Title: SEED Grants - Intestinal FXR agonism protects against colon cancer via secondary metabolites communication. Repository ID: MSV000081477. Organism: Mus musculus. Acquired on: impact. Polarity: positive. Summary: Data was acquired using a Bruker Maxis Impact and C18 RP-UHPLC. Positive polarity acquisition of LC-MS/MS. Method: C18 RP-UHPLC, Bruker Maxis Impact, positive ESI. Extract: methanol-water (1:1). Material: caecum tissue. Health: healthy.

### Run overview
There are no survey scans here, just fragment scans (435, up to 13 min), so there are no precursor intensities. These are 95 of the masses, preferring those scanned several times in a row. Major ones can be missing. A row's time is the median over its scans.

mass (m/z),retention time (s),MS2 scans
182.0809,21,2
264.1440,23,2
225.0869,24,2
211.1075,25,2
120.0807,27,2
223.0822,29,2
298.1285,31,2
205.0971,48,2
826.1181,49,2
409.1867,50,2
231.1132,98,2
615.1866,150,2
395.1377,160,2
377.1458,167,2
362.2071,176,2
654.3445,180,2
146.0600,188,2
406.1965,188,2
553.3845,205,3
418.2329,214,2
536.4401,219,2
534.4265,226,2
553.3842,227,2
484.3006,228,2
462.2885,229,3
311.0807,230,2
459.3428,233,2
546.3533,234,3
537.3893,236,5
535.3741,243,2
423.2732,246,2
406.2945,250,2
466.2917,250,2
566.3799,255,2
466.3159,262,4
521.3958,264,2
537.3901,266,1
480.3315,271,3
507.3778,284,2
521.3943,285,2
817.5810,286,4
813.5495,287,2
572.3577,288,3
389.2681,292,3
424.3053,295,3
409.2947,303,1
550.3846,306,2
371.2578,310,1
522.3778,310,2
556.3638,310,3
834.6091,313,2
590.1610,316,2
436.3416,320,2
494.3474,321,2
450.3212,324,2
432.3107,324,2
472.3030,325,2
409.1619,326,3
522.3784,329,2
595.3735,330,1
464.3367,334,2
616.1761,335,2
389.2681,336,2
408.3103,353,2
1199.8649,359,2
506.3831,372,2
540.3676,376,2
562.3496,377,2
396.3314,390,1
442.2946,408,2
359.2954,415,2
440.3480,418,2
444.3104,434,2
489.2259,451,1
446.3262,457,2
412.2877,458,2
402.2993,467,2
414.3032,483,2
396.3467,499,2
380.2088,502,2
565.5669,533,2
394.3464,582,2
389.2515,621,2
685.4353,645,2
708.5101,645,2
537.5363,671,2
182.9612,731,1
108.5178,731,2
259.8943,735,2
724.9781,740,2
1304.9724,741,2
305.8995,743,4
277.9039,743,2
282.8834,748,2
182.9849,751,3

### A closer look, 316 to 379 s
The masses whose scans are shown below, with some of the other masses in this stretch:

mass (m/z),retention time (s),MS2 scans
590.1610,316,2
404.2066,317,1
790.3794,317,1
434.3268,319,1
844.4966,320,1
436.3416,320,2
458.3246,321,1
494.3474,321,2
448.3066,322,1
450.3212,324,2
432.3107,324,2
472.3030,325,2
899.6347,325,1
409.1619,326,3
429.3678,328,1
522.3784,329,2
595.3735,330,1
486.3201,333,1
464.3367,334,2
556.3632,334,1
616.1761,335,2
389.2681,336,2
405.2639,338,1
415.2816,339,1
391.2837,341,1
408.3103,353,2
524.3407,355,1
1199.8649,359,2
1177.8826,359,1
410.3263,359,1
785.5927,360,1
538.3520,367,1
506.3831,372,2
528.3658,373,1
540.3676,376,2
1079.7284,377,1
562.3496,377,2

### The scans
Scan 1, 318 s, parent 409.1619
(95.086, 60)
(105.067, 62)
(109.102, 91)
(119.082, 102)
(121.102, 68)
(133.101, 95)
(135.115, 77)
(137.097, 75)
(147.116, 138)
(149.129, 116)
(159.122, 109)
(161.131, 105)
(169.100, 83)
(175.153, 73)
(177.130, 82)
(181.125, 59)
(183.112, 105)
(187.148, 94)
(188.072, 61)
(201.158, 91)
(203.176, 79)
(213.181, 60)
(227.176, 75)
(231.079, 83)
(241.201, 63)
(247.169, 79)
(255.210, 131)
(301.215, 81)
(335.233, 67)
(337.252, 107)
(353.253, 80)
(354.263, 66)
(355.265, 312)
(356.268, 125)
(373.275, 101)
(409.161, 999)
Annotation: Tentative composition C22H26NaO6+.

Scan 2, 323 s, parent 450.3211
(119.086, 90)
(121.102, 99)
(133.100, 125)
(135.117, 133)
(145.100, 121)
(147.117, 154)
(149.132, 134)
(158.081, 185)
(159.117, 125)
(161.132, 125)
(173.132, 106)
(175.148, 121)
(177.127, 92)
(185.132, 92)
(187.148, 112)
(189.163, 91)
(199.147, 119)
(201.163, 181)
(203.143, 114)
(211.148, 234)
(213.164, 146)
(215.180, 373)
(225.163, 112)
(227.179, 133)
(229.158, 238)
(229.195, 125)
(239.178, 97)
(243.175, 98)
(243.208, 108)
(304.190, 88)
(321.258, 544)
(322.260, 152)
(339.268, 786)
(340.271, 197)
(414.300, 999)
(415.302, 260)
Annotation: Neutral losses: 2 H2O to 414.300. Likely Glycoursodeoxycholic acid, CC(CCC(=O)NCC(=O)O)C1CCC2C3C(O)CC4CC(O)CCC4(C)C3CCC12C (C26H43NO5, [M+H]+). Confidence 0.82. Class: Steroids and steroid derivatives.
Structure candidates for C26H43NO5 [M+H]+, most likely first:
- 0.82 Glycoursodeoxycholic acid, CC(CCC(=O)NCC(=O)O)C1CCC2C3C(O)CC4CC(O)CCC4(C)C3CCC12C
- 0.03 glycodeoxycholic acid, CC(CCC(=O)NCC(=O)O)C1CCC2C3CCC4CC(O)CCC4(C)C3CC(O)C12C
- 0.15 something else

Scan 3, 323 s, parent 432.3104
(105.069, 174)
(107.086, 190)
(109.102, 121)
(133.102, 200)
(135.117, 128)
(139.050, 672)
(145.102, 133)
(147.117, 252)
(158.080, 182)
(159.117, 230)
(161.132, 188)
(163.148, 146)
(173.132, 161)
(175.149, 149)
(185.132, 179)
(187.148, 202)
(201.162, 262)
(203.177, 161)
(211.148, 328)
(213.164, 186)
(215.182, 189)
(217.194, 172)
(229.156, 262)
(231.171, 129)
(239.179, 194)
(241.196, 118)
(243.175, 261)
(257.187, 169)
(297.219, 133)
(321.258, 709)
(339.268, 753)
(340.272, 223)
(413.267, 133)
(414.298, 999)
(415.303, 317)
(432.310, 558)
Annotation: Tentatively glycodeoxycholic acid, CC(CCC(=O)NCC(=O)O)C1CCC2C3CCC4CC(O)CCC4(C)C3CC(O)C12C (C26H43NO5, [M+H-H2O]+). Confidence 0.64. Class: Steroids and steroid derivatives.
Structure candidates for C26H43NO5 [M+H-H2O]+, most likely first:
- 0.64 glycodeoxycholic acid, CC(CCC(=O)NCC(=O)O)C1CCC2C3CCC4CC(O)CCC4(C)C3CC(O)C12C
- 0.36 something else

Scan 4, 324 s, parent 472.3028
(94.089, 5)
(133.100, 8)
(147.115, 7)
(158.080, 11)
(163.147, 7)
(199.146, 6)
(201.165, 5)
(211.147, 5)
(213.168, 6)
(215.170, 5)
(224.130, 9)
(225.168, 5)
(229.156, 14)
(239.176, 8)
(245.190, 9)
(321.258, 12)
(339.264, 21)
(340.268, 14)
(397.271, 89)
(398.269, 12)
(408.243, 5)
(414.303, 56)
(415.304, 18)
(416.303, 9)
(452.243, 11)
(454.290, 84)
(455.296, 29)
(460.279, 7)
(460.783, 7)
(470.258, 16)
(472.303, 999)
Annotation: Elutes with scan 2, and the two masses fit one molecule, C26H43NO5, as [M+H]+ there and [M+Na]+ here. That would make the ion C26H43NNaO5+.

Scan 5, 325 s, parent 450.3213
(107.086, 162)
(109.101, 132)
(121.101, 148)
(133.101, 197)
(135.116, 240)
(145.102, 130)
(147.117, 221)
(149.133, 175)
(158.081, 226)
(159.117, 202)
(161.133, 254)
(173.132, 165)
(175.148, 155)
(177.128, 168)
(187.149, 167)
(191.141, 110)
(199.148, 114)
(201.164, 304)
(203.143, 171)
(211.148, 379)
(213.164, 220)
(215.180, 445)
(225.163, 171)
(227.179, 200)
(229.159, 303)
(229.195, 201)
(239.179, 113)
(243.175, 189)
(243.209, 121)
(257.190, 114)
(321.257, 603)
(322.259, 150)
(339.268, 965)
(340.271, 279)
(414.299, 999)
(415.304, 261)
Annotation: Neutral losses: 2 H2O to 414.299. Likely Glycoursodeoxycholic acid, CC(CCC(=O)NCC(=O)O)C1CCC2C3C(O)CC4CC(O)CCC4(C)C3CCC12C (C26H43NO5, [M+H]+). Confidence 0.82. Class: Steroids and steroid derivatives.
Structure candidates for C26H43NO5 [M+H]+, most likely first:
- 0.82 Glycoursodeoxycholic acid, CC(CCC(=O)NCC(=O)O)C1CCC2C3C(O)CC4CC(O)CCC4(C)C3CCC12C
- 0.03 glycodeoxycholic acid, CC(CCC(=O)NCC(=O)O)C1CCC2C3CCC4CC(O)CCC4(C)C3CC(O)C12C
- 0.15 something else

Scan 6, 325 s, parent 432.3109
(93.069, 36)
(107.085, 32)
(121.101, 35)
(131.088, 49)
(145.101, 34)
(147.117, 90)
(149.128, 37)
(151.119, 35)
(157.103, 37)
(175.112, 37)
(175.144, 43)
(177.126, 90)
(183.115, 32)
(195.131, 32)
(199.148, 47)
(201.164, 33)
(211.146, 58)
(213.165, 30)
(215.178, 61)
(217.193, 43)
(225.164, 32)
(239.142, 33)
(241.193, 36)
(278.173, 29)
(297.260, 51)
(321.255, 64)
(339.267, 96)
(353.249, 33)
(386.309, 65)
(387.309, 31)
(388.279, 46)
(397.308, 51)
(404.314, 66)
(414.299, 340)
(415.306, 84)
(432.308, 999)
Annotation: Ion formula C26H42NO4+; adduct and structure open.

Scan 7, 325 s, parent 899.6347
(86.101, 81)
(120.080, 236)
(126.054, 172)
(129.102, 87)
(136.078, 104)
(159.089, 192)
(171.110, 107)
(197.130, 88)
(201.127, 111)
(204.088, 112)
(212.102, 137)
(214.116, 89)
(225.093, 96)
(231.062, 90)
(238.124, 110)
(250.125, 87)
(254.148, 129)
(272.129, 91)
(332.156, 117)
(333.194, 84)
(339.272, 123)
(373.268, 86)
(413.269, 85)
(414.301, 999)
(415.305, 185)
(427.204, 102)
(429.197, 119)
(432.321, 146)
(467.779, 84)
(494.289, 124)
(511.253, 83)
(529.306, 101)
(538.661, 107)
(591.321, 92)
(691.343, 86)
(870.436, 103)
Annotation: Appears at about the same time as scan 2, and together they fit one molecule, C26H43NO5, as [M+H]+ there and [2M+H]+ here. The ion is then C52H87N2O10+.

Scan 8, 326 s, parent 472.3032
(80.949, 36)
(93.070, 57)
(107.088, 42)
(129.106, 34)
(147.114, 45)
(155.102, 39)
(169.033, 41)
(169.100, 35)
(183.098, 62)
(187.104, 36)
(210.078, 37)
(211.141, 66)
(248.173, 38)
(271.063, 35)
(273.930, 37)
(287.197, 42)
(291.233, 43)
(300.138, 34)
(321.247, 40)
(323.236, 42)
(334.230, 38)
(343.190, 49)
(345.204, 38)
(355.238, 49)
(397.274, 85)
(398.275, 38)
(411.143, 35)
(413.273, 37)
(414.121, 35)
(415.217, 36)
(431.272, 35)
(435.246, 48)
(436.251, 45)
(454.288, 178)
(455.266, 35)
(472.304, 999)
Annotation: Comes out with scan 2, and the two masses fit one molecule, C26H43NO5, as [M+H]+ there and [M+Na]+ here. The ion is then C26H43NNaO5+.

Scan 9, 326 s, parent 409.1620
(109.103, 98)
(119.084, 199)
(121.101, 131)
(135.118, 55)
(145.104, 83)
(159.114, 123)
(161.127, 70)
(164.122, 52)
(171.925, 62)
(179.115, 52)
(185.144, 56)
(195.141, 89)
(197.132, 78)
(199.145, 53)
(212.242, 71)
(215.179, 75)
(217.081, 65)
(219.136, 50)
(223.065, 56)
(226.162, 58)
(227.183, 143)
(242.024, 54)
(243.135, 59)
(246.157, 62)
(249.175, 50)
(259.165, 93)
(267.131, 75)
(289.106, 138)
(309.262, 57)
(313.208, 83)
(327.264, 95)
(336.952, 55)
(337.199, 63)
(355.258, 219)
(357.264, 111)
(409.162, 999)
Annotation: Tentative composition C22H26NaO6+.

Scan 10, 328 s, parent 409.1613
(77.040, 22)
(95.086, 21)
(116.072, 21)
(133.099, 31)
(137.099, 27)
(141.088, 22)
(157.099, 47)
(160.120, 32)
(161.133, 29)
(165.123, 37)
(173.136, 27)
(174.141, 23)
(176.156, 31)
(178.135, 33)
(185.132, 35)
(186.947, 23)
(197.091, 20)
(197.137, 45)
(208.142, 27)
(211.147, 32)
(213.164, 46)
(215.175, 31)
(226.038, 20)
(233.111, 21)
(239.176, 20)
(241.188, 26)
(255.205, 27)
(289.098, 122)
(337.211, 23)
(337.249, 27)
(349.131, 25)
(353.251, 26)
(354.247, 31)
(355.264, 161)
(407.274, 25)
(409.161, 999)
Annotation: Tentative composition C22H26NaO6+.

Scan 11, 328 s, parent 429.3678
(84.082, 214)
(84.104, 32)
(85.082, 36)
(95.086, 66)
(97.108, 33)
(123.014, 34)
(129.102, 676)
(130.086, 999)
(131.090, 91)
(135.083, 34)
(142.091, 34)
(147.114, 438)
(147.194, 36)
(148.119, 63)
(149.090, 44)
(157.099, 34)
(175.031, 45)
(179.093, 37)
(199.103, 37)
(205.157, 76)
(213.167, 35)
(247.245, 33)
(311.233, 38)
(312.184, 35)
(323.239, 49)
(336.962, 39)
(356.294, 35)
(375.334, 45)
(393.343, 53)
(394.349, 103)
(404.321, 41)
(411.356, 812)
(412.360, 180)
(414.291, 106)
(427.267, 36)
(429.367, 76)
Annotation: Tentatively 6-amino-2-(12-hydroxyoctadecanoylamino)hexanoic acid, CCCCCCC(O)CCCCCCCCCCC(=O)NC(CCCCN)C(=O)O or a related isomer (C24H48N2O4, [M+H]+). Confidence 0.52. Class: Carboxylic acids and derivatives. A better scan would help confirm this.
Structure candidates for C24H48N2O4 [M+H]+, most likely first:
- 0.23 6-amino-2-(12-hydroxyoctadecanoylamino)hexanoic acid, CCCCCCC(O)CCCCCCCCCCC(=O)NC(CCCCN)C(=O)O
- 0.03 CCCCCCC(O)CCCCCCCCCCC(=O)NCCCCC(N)C(=O)O (in silico)
- 0.74 something else

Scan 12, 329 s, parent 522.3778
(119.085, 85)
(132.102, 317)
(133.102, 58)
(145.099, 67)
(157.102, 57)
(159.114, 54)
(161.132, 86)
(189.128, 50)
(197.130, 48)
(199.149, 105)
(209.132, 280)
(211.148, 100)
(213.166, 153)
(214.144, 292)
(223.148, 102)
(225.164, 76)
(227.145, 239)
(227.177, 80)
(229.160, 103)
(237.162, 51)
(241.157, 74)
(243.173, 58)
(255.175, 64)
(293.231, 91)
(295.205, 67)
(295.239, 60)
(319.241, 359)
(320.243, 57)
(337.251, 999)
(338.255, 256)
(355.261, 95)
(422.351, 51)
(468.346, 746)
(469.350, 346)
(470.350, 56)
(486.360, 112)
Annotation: Neutral losses: 3 H2O to 468.346. Ion formula C30H52NO6+; adduct and structure open.

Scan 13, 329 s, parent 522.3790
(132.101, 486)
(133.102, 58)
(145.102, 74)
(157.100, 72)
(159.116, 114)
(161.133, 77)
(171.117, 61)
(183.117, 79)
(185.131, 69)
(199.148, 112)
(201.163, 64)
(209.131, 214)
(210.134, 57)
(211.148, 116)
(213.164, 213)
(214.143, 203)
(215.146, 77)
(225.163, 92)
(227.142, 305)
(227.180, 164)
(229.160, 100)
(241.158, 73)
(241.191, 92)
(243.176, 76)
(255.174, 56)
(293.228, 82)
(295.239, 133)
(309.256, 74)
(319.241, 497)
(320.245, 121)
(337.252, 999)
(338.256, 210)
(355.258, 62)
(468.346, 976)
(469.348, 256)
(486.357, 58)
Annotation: Neutral losses: 3 H2O to 468.346. Ion formula C30H52NO6+; adduct and structure open.

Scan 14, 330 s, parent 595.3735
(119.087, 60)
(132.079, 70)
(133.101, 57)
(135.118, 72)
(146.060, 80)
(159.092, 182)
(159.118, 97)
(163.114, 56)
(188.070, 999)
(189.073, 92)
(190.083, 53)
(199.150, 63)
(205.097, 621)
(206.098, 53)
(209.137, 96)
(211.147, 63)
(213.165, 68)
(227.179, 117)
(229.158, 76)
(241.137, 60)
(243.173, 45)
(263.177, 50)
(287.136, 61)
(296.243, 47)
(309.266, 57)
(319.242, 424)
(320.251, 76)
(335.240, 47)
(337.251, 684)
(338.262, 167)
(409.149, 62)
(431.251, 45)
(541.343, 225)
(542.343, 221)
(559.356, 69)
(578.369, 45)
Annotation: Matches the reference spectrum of Trp-CA. Formula C35H50N2O6, ion [M+H]+, structure CC(CCC(=O)NC(Cc1c[nH]c2ccccc12)C(=O)O)C1CCC2C3C(O)CC4CC(O)CCC4(C)C3CC(O)C12C. A positional isomer or stereoisomer could give the same spectrum.

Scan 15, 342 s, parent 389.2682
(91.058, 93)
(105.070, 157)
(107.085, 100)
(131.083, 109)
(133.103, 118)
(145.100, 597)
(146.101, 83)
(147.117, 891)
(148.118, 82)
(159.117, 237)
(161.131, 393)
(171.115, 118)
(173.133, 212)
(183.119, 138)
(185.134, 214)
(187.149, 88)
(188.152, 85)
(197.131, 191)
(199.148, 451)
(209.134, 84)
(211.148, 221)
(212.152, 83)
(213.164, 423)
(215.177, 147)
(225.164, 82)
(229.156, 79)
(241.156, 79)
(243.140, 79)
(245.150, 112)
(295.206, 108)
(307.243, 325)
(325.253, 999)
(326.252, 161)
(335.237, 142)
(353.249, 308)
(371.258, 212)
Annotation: Neutral losses: H2O to 371.258, 3 H2O to 335.237, CH2O2 + H2O to 325.253. Tentatively 3,12-Diketocholanic acid, CC(CCC(=O)O)C1CCC2C3CCC4CC(=O)CCC4(C)C3CC(=O)C12C (C24H36O4, [M+H]+). Confidence 0.68. Class: Steroids and steroid derivatives.
Structure candidates for C24H36O4 [M+H]+, most likely first:
- 0.68 3,12-Diketocholanic acid, CC(CCC(=O)O)C1CCC2C3CCC4CC(=O)CCC4(C)C3CC(=O)C12C
- 0.03 7,12-Dioxo-5beta-cholan-24-oic acid, CC(CCC(=O)O)C1CCC2C3C(=O)CC4CCCCC4(C)C3CC(=O)C12C
- 0.29 something else

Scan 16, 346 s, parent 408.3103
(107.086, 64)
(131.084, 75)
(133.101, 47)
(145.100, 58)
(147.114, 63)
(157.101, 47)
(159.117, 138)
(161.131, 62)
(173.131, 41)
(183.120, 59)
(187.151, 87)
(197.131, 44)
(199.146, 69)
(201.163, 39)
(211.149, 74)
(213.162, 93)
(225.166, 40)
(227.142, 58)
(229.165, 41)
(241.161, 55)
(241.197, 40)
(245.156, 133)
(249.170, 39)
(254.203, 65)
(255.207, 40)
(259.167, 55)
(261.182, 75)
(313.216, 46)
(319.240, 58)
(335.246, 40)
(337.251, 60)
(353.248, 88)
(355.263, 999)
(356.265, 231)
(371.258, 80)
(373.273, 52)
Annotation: C24H42NO4+; most likely C24H38O4 as [M+NH4]+. No structure assigned. Confidence 0.84. Class: Steroids and steroid derivatives. A better scan would help confirm this.
Structure candidates, most likely first:
- 0.25 7alpha-hydroxy-3-oxo-5beta-cholan-24-oate, CC(CCC(=O)O)C1CCC2C3C(O)CC4CC(=O)CCC4(C)C3CCC12C as [M+NH4]+
- 0.11 3a,7k-chenodeoxy-cholic-acid, CC(CCC(=O)O)C1CCC2C3C(=O)CC4CC(O)CCC4(C)C3CCC12C as [M+NH4]+
- 0.09 12alpha-hydroxy-3-oxo-5beta-cholan-24-oate, CC(CCC(=O)O)C1CCC2C3CCC4CC(=O)CCC4(C)C3CC(O)C12C as [M+NH4]+
- 0.05 CC(CCC(=O)O)C1CCC2C3C(O)CC4CC(N)CCC4(C)C3CC(O)C12C as [M+H]+
- 0.03 12-Ketolithocholic acid, CC(CCC(=O)O)C1CCC2C3CCC4CC(O)CCC4(C)C3CC(=O)C12C as [M+NH4]+
- 0.47 something else

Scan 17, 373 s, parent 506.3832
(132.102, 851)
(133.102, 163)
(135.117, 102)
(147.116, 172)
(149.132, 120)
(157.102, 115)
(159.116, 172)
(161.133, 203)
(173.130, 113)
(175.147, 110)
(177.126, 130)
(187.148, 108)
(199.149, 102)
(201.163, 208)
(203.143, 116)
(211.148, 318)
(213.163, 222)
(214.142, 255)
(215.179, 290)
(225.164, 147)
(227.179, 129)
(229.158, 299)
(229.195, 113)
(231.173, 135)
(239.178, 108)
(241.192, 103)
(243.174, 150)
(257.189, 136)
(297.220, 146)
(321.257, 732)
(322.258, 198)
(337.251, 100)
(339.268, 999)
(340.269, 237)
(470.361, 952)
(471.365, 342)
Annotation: Neutral losses: 2 H2O to 470.361. Ion formula C30H52NO5+; adduct and structure open. Confidence 1.00. Class: Steroids and steroid derivatives.

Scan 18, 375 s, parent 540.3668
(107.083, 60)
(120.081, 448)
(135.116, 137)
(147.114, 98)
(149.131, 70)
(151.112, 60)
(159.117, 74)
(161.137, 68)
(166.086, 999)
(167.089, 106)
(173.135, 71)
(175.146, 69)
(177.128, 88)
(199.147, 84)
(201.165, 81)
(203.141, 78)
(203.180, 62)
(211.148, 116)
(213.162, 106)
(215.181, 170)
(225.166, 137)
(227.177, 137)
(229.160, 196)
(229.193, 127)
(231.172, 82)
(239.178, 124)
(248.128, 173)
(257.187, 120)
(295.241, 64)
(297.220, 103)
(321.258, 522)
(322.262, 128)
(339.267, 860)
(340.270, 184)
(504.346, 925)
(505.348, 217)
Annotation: Ion formula C33H50NO5+; adduct and structure open. Confidence 1.00. Class: Steroids and steroid derivatives.

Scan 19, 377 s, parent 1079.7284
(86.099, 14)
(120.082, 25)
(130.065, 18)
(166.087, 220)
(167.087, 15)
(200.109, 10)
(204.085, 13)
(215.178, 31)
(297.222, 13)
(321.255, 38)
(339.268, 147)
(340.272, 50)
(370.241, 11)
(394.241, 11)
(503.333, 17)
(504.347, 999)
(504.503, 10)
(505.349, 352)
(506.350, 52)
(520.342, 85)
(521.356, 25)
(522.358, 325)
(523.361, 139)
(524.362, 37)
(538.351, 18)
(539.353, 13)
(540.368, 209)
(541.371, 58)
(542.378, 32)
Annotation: Ion formula C66H99N2O10+; adduct and structure open. Confidence 0.98. Class: Steroids and steroid derivatives.

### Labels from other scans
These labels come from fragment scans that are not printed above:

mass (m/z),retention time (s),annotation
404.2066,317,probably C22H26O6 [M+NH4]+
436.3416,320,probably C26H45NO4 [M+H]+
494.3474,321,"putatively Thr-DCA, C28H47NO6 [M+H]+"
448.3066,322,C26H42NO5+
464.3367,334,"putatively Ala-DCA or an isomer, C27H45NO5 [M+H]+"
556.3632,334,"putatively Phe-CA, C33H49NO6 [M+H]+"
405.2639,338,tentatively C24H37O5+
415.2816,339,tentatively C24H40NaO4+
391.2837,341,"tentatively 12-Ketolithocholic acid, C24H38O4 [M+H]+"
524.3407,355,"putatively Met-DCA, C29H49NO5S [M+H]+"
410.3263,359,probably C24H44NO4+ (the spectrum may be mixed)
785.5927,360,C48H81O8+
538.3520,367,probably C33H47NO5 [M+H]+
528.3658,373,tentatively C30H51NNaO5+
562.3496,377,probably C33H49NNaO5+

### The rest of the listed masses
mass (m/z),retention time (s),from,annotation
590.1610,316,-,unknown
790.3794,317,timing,probably [2M+NH4]+ of the molecule that gives 404.2066 (C22H26O6)
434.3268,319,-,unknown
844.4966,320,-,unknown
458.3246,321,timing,probably [M+Na]+ of the molecule that gives 436.3416 (C26H45NO4)
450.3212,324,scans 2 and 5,"likely Glycoursodeoxycholic acid, C26H43NO5 [M+H]+"
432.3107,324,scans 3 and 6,"tentatively glycodeoxycholic acid, C26H43NO5 [M+H-H2O]+"
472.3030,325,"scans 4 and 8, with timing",probably [M+Na]+ of the molecule that gives 450.3212 (likely Glycoursodeoxycholic acid)
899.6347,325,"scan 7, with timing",probably [2M+H]+ of the molecule that gives 450.3212 (likely Glycoursodeoxycholic acid)
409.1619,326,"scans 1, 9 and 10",tentatively C22H26NaO6+
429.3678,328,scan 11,"tentatively 6-amino-2-(12-hydroxyoctadecanoylamino)hexanoic acid or an isomer, C24H48N2O4 [M+H]+"
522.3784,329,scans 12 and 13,probably C30H52NO6+
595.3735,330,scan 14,"putatively Trp-CA, C35H50N2O6 [M+H]+"
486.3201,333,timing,probably [M+Na]+ of the molecule that gives 464.3367 (putatively Ala-DCA or an isomer)
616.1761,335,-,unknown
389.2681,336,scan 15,"tentatively 3,12-Diketocholanic acid, C24H36O4 [M+H]+"
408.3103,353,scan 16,probably C24H38O4 [M+NH4]+
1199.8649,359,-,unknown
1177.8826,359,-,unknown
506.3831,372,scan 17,C30H52NO5+
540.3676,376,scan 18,C33H50NO5+
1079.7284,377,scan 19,C66H99N2O10+

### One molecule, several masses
- At 317 s, 2 masses probably come from one molecule, C22H26O6: 404.2066 [M+NH4]+ and 790.3794 [2M+NH4]+.
- At 320 s, 2 masses probably come from one molecule, C26H45NO4: 436.3416 [M+H]+ and 458.3246 [M+Na]+.
- At 324 s, 3 masses probably come from one molecule, likely Glycoursodeoxycholic acid (C26H43NO5): 450.3212 [M+H]+, 472.3030 [M+Na]+ and 899.6347 [2M+H]+.
- At 334 s, 2 masses probably come from one molecule, putatively Ala-DCA or an isomer (C27H45NO5): 464.3367 [M+H]+ and 486.3201 [M+Na]+.